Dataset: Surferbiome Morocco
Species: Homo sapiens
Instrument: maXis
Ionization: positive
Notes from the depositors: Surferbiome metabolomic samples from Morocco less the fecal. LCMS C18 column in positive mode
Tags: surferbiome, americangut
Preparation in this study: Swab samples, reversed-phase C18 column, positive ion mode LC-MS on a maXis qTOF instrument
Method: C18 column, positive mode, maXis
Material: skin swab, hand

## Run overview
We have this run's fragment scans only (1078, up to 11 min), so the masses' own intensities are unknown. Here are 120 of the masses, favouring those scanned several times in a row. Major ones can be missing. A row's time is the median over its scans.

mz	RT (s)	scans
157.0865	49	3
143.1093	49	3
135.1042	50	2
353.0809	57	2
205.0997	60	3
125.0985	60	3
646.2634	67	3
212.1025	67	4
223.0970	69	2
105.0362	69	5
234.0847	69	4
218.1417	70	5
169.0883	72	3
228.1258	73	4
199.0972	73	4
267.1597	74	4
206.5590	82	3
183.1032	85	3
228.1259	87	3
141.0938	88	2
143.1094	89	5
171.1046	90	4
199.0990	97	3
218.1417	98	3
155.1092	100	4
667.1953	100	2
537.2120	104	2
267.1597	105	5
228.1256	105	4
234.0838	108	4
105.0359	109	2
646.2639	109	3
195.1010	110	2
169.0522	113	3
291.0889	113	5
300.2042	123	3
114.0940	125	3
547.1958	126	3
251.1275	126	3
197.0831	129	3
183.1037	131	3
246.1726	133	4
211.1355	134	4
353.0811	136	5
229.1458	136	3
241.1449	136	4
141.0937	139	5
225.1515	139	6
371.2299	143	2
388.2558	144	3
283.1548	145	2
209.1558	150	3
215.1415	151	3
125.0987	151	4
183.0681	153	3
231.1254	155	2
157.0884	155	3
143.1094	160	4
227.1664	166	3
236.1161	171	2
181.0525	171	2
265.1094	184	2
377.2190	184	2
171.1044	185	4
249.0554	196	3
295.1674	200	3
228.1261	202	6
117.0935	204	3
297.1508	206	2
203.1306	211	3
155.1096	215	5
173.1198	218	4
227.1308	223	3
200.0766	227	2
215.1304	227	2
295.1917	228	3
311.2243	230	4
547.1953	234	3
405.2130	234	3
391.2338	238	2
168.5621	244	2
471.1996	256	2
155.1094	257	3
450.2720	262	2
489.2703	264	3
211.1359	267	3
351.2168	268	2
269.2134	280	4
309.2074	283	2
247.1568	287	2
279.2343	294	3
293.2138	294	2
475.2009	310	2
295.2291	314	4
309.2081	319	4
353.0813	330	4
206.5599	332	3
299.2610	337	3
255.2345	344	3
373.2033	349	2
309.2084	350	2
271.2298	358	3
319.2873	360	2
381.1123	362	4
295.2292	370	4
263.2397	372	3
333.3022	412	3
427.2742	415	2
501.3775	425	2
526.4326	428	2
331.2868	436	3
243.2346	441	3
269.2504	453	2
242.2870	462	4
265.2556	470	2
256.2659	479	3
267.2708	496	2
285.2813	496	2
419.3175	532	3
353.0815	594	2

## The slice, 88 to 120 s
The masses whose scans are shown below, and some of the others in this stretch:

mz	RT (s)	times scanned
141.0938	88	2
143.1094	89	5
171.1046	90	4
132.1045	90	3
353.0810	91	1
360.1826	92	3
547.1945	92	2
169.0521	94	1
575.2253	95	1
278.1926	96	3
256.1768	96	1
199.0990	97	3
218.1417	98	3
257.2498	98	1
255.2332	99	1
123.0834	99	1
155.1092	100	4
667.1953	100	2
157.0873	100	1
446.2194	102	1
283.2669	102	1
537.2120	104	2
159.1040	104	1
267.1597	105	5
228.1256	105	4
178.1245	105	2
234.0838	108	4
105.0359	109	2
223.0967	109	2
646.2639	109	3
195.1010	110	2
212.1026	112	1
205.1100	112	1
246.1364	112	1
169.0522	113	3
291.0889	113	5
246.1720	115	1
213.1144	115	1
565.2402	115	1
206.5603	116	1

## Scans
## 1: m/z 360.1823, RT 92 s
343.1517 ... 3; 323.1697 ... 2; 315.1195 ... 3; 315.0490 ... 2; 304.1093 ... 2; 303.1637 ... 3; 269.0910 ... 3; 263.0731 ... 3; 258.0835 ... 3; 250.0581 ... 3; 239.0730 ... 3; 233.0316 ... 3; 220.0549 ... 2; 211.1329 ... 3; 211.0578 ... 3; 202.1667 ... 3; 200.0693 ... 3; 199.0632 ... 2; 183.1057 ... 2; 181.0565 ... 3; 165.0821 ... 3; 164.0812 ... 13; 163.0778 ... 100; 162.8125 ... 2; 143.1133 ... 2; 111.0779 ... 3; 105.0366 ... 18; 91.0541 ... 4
The ion is C20H26NO5+. A better scan would help confirm this.

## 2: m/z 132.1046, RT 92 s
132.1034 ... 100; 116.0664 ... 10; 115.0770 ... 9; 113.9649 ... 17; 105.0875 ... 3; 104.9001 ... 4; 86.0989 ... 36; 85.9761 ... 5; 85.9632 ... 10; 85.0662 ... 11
Mass differences fit NH3 to 115.0770, CH2O2 to 86.0989. Small ions: 86.0989 C5H12N+. Commonly read as 86.0989 (leucine or isoleucine immonium), though other structures fit.

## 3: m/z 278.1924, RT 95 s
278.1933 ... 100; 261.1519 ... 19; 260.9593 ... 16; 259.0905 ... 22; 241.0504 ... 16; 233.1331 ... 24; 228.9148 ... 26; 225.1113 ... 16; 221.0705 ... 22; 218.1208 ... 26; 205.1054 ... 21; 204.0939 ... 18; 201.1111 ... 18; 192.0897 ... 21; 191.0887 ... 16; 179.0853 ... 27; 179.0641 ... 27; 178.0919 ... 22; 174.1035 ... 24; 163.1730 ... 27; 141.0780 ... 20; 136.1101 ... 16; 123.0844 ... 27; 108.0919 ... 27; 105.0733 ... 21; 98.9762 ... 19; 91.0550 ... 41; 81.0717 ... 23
Peaks explained: 233.1331 C18H17+, 179.0853 C14H11+, 91.0550 C7H7+, 81.0717 C6H9+. Best ion formula, uncertain: C20H24N+. Much of the strong signal is not assigned to this ion.

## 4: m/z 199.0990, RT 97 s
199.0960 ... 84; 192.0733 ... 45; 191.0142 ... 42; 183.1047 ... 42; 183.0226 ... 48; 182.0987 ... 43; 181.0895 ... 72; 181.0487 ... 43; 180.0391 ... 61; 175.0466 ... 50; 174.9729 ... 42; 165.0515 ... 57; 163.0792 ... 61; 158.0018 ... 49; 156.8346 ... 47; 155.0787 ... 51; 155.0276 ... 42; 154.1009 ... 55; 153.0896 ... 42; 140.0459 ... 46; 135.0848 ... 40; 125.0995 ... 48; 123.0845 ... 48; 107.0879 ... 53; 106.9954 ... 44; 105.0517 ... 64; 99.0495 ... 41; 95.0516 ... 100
Fragments: 107.0879 C8H11+, 95.0516 C6H7O+. Best ion formula, uncertain: C10H15O4+. Much of the strong signal is not assigned to this ion.

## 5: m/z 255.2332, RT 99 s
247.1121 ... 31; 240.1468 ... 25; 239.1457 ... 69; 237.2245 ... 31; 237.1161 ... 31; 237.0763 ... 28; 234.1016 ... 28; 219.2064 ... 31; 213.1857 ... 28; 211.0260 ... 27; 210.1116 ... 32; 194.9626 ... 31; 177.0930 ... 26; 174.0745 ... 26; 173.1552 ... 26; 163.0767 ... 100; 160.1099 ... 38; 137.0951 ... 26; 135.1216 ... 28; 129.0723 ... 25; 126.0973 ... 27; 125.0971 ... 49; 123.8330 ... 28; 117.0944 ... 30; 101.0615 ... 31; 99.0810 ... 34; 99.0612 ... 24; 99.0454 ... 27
Assigned ions: 125.0971 C8H13O+, 101.0615 C5H9O2+, 99.0810 C6H11O+. Best ion formula, uncertain: C16H31O2+. Much of the strong signal is not assigned to this ion.

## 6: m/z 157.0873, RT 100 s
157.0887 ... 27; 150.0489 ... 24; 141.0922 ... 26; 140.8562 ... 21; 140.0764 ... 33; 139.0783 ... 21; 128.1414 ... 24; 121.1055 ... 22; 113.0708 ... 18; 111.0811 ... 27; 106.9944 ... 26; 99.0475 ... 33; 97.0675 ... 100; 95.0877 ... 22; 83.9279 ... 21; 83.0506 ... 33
Fragment formulas: 111.0811 C7H11O+, 95.0877 C7H11+, 83.0506 C5H7O+. Best ion formula, uncertain: C8H13O3+. Much of the strong signal is not assigned to this ion.

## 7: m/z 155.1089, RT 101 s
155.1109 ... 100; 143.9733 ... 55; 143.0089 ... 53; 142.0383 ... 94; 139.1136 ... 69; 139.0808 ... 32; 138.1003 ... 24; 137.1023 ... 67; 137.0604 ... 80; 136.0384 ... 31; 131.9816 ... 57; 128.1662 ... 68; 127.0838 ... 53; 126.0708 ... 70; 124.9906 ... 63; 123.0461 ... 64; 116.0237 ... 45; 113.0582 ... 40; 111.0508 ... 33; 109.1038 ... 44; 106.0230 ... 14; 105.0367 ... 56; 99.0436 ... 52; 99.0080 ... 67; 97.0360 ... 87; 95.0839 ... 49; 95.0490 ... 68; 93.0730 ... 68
Mass differences fit CH2O2 to 109.1038. Small ions: 109.1038 C8H13+.

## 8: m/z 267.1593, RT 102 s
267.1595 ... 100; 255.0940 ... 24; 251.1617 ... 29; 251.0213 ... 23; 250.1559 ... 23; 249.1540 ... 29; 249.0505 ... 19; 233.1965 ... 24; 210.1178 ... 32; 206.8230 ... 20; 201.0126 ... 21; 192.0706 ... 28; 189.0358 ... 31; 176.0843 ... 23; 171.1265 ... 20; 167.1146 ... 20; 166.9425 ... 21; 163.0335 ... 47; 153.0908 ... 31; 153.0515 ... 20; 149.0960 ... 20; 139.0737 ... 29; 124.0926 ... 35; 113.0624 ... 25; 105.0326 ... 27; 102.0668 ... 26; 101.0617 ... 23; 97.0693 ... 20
Best ion formula, uncertain: C15H23O4+. A better scan would help confirm this. Much of the strong signal is not assigned to this ion.

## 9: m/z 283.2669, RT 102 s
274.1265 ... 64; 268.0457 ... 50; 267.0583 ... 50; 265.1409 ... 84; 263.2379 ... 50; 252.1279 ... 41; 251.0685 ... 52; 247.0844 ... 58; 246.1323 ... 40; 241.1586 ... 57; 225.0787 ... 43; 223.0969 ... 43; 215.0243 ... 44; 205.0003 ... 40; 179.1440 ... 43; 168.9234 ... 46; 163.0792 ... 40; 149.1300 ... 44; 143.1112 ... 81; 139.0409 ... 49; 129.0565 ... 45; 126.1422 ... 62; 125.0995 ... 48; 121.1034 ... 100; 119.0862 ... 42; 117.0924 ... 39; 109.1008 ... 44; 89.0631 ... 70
Assigned ions: 121.1034 C9H13+, 119.0862 C9H11+, 117.0924 C6H13O2+, 109.1008 C8H13+. Best ion formula, uncertain: C18H35O2+. Much of the strong signal is not assigned to this ion.

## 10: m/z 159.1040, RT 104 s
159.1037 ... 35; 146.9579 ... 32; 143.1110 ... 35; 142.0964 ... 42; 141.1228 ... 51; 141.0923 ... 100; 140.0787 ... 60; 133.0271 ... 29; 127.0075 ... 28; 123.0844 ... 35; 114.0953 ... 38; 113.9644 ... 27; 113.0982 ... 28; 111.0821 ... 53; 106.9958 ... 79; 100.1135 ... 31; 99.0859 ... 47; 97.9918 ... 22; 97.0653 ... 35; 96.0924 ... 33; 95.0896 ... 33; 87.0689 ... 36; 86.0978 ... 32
Mass differences fit CH2O2 to 113.0982.

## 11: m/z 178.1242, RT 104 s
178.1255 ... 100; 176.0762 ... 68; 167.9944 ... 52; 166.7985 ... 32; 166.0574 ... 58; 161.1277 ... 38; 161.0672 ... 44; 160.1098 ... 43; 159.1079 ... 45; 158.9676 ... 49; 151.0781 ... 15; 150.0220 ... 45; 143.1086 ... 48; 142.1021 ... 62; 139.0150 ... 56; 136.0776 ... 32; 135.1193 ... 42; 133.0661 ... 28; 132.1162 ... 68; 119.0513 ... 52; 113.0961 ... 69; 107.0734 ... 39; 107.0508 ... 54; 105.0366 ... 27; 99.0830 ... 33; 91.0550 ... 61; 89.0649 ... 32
Peaks explained: 113.0961 C7H13O+, 107.0508 C7H7O+, 91.0550 C7H7+. Likely formula C11H15NO ([M+H]+, ion C11H16NO+).

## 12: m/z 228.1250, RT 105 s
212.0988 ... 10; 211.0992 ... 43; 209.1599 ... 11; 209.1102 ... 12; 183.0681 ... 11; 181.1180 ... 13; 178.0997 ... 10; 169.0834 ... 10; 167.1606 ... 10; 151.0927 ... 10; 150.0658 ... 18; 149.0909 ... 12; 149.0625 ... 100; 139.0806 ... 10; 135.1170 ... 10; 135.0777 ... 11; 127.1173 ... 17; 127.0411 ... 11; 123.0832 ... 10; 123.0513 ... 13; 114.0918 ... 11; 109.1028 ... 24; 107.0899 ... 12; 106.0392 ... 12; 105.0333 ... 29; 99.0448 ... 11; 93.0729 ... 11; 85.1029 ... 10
Fragment formulas: 211.0992 C11H15O4+, 149.0625 C9H9O2+, 127.0411 C6H7O3+, 109.1028 C8H13+, 105.0333 C7H5O+, 99.0448 C5H7O2+. Best ion formula, uncertain: C11H18NO4+.

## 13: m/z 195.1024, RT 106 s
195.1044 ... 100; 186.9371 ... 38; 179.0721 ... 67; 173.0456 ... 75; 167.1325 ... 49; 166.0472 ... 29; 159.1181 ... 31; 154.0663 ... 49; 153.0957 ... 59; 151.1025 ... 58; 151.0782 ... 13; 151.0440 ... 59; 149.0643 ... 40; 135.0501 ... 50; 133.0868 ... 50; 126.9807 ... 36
The ion is C11H15O3+. A better scan would help confirm this. Much of the strong signal is not assigned to this ion.

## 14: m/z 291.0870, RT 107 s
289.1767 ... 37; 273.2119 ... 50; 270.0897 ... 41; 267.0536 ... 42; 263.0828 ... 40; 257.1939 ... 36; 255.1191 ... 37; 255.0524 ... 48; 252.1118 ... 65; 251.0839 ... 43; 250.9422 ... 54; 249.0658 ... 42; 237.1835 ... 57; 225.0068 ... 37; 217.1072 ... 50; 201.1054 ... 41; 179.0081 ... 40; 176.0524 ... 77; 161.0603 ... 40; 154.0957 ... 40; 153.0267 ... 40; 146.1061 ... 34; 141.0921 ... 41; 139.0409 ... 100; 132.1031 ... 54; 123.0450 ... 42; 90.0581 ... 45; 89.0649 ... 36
The ion is C15H15O6+. A better scan would help confirm this. Much of the strong signal is not assigned to this ion.

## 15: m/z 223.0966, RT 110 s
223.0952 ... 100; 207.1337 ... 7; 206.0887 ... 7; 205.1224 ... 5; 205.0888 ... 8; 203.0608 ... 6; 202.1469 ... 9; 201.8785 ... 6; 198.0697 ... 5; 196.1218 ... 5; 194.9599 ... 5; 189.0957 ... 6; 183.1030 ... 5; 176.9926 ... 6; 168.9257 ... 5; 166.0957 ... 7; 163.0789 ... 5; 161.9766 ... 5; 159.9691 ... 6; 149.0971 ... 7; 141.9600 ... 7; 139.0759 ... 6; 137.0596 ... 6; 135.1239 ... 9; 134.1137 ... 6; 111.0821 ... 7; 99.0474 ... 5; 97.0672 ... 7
Best ion formula, uncertain: C10H16NaO4+. This ion alone may not settle the call.

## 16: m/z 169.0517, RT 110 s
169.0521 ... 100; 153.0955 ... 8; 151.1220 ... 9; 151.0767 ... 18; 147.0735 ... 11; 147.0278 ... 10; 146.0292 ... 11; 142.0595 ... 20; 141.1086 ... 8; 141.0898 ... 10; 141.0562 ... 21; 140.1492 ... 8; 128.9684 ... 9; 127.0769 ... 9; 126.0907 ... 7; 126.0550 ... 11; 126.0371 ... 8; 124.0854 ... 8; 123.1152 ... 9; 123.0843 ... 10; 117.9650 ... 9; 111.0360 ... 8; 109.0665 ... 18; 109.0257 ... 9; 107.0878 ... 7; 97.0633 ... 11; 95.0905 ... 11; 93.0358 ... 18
Best ion formula, uncertain: C8H9O4+. A better scan would help confirm this.

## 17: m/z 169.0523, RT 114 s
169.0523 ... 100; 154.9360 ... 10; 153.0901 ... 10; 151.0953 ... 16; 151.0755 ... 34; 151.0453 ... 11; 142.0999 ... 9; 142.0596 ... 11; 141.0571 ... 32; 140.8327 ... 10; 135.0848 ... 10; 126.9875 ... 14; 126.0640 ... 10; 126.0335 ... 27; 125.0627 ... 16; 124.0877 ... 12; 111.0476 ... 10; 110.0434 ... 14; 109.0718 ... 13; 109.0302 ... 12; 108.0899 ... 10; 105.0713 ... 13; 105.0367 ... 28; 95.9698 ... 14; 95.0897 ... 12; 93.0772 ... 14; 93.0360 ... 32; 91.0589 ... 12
The ion is C8H9O4+. A better scan would help confirm this.

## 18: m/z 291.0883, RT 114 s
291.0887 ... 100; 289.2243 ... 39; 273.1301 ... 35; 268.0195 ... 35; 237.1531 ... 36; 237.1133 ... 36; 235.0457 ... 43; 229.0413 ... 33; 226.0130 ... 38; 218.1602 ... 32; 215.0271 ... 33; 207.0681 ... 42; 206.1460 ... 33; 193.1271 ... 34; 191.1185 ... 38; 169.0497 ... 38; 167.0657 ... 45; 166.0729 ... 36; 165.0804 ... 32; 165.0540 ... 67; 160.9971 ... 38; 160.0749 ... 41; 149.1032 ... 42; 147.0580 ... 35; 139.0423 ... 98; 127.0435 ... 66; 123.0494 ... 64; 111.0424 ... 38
The ion is C15H15O6+. A better scan would help confirm this. Much of the strong signal is not assigned to this ion.

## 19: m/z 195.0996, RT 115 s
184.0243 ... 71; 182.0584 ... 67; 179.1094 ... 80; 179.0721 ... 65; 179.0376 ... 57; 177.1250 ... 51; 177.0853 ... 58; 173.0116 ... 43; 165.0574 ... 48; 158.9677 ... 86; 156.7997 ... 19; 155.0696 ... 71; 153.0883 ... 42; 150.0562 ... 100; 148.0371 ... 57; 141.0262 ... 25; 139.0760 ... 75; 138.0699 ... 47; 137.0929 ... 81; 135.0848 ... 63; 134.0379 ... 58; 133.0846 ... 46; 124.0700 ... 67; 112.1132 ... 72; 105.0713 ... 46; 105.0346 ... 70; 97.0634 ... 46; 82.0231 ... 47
Mass differences fit C2H2O to 153.0883.

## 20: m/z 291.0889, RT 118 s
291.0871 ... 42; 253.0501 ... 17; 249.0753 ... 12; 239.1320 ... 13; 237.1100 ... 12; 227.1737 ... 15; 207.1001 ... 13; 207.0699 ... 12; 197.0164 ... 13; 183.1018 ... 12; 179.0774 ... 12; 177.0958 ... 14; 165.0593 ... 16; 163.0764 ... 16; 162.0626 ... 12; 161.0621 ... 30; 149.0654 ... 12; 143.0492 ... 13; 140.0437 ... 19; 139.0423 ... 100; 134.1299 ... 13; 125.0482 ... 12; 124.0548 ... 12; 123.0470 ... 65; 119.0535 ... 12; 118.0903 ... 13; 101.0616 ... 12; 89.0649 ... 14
Assigned product ions: 249.0753 C13H13O5+, 163.0764 C10H11O2+, 161.0621 C10H9O2+, 143.0492 C10H7O+, 101.0616 C5H9O2+. The ion is C15H15O6+. Much of the strong signal is not assigned to this ion.

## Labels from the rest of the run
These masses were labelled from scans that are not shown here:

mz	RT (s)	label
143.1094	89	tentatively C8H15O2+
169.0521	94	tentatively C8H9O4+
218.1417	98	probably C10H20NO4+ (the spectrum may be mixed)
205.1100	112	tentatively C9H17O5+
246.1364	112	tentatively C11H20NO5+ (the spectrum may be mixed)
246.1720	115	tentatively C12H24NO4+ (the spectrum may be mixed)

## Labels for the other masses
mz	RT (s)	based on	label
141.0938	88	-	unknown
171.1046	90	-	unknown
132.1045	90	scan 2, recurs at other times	unknown (perhaps background, or a peak's tail)
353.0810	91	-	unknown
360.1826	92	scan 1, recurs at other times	probably C20H26NO5+ (perhaps background, or a peak's tail)
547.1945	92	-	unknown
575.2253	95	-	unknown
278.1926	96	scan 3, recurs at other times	tentatively C20H24N+ (the spectrum may be mixed) (perhaps background, or a peak's tail)
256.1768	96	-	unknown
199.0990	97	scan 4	tentatively C10H15O4+ (the spectrum may be mixed)
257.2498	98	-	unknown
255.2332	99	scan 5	tentatively C16H31O2+ (the spectrum may be mixed)
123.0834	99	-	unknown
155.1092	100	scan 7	unknown
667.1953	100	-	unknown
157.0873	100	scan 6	tentatively C8H13O3+ (the spectrum may be mixed)
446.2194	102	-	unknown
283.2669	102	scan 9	tentatively C18H35O2+ (the spectrum may be mixed)
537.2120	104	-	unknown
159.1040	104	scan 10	unknown
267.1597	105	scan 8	tentatively C15H23O4+ (the spectrum may be mixed)
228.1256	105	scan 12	tentatively C11H18NO4+
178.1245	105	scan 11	probably C11H15NO [M+H]+
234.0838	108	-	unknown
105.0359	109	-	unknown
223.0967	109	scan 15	tentatively C10H16NaO4+
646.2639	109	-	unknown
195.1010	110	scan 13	probably C11H15O3+ (the spectrum may be mixed)
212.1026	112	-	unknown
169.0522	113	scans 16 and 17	tentatively C8H9O4+
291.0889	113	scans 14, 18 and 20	probably C15H15O6+ (the spectrum may be mixed)
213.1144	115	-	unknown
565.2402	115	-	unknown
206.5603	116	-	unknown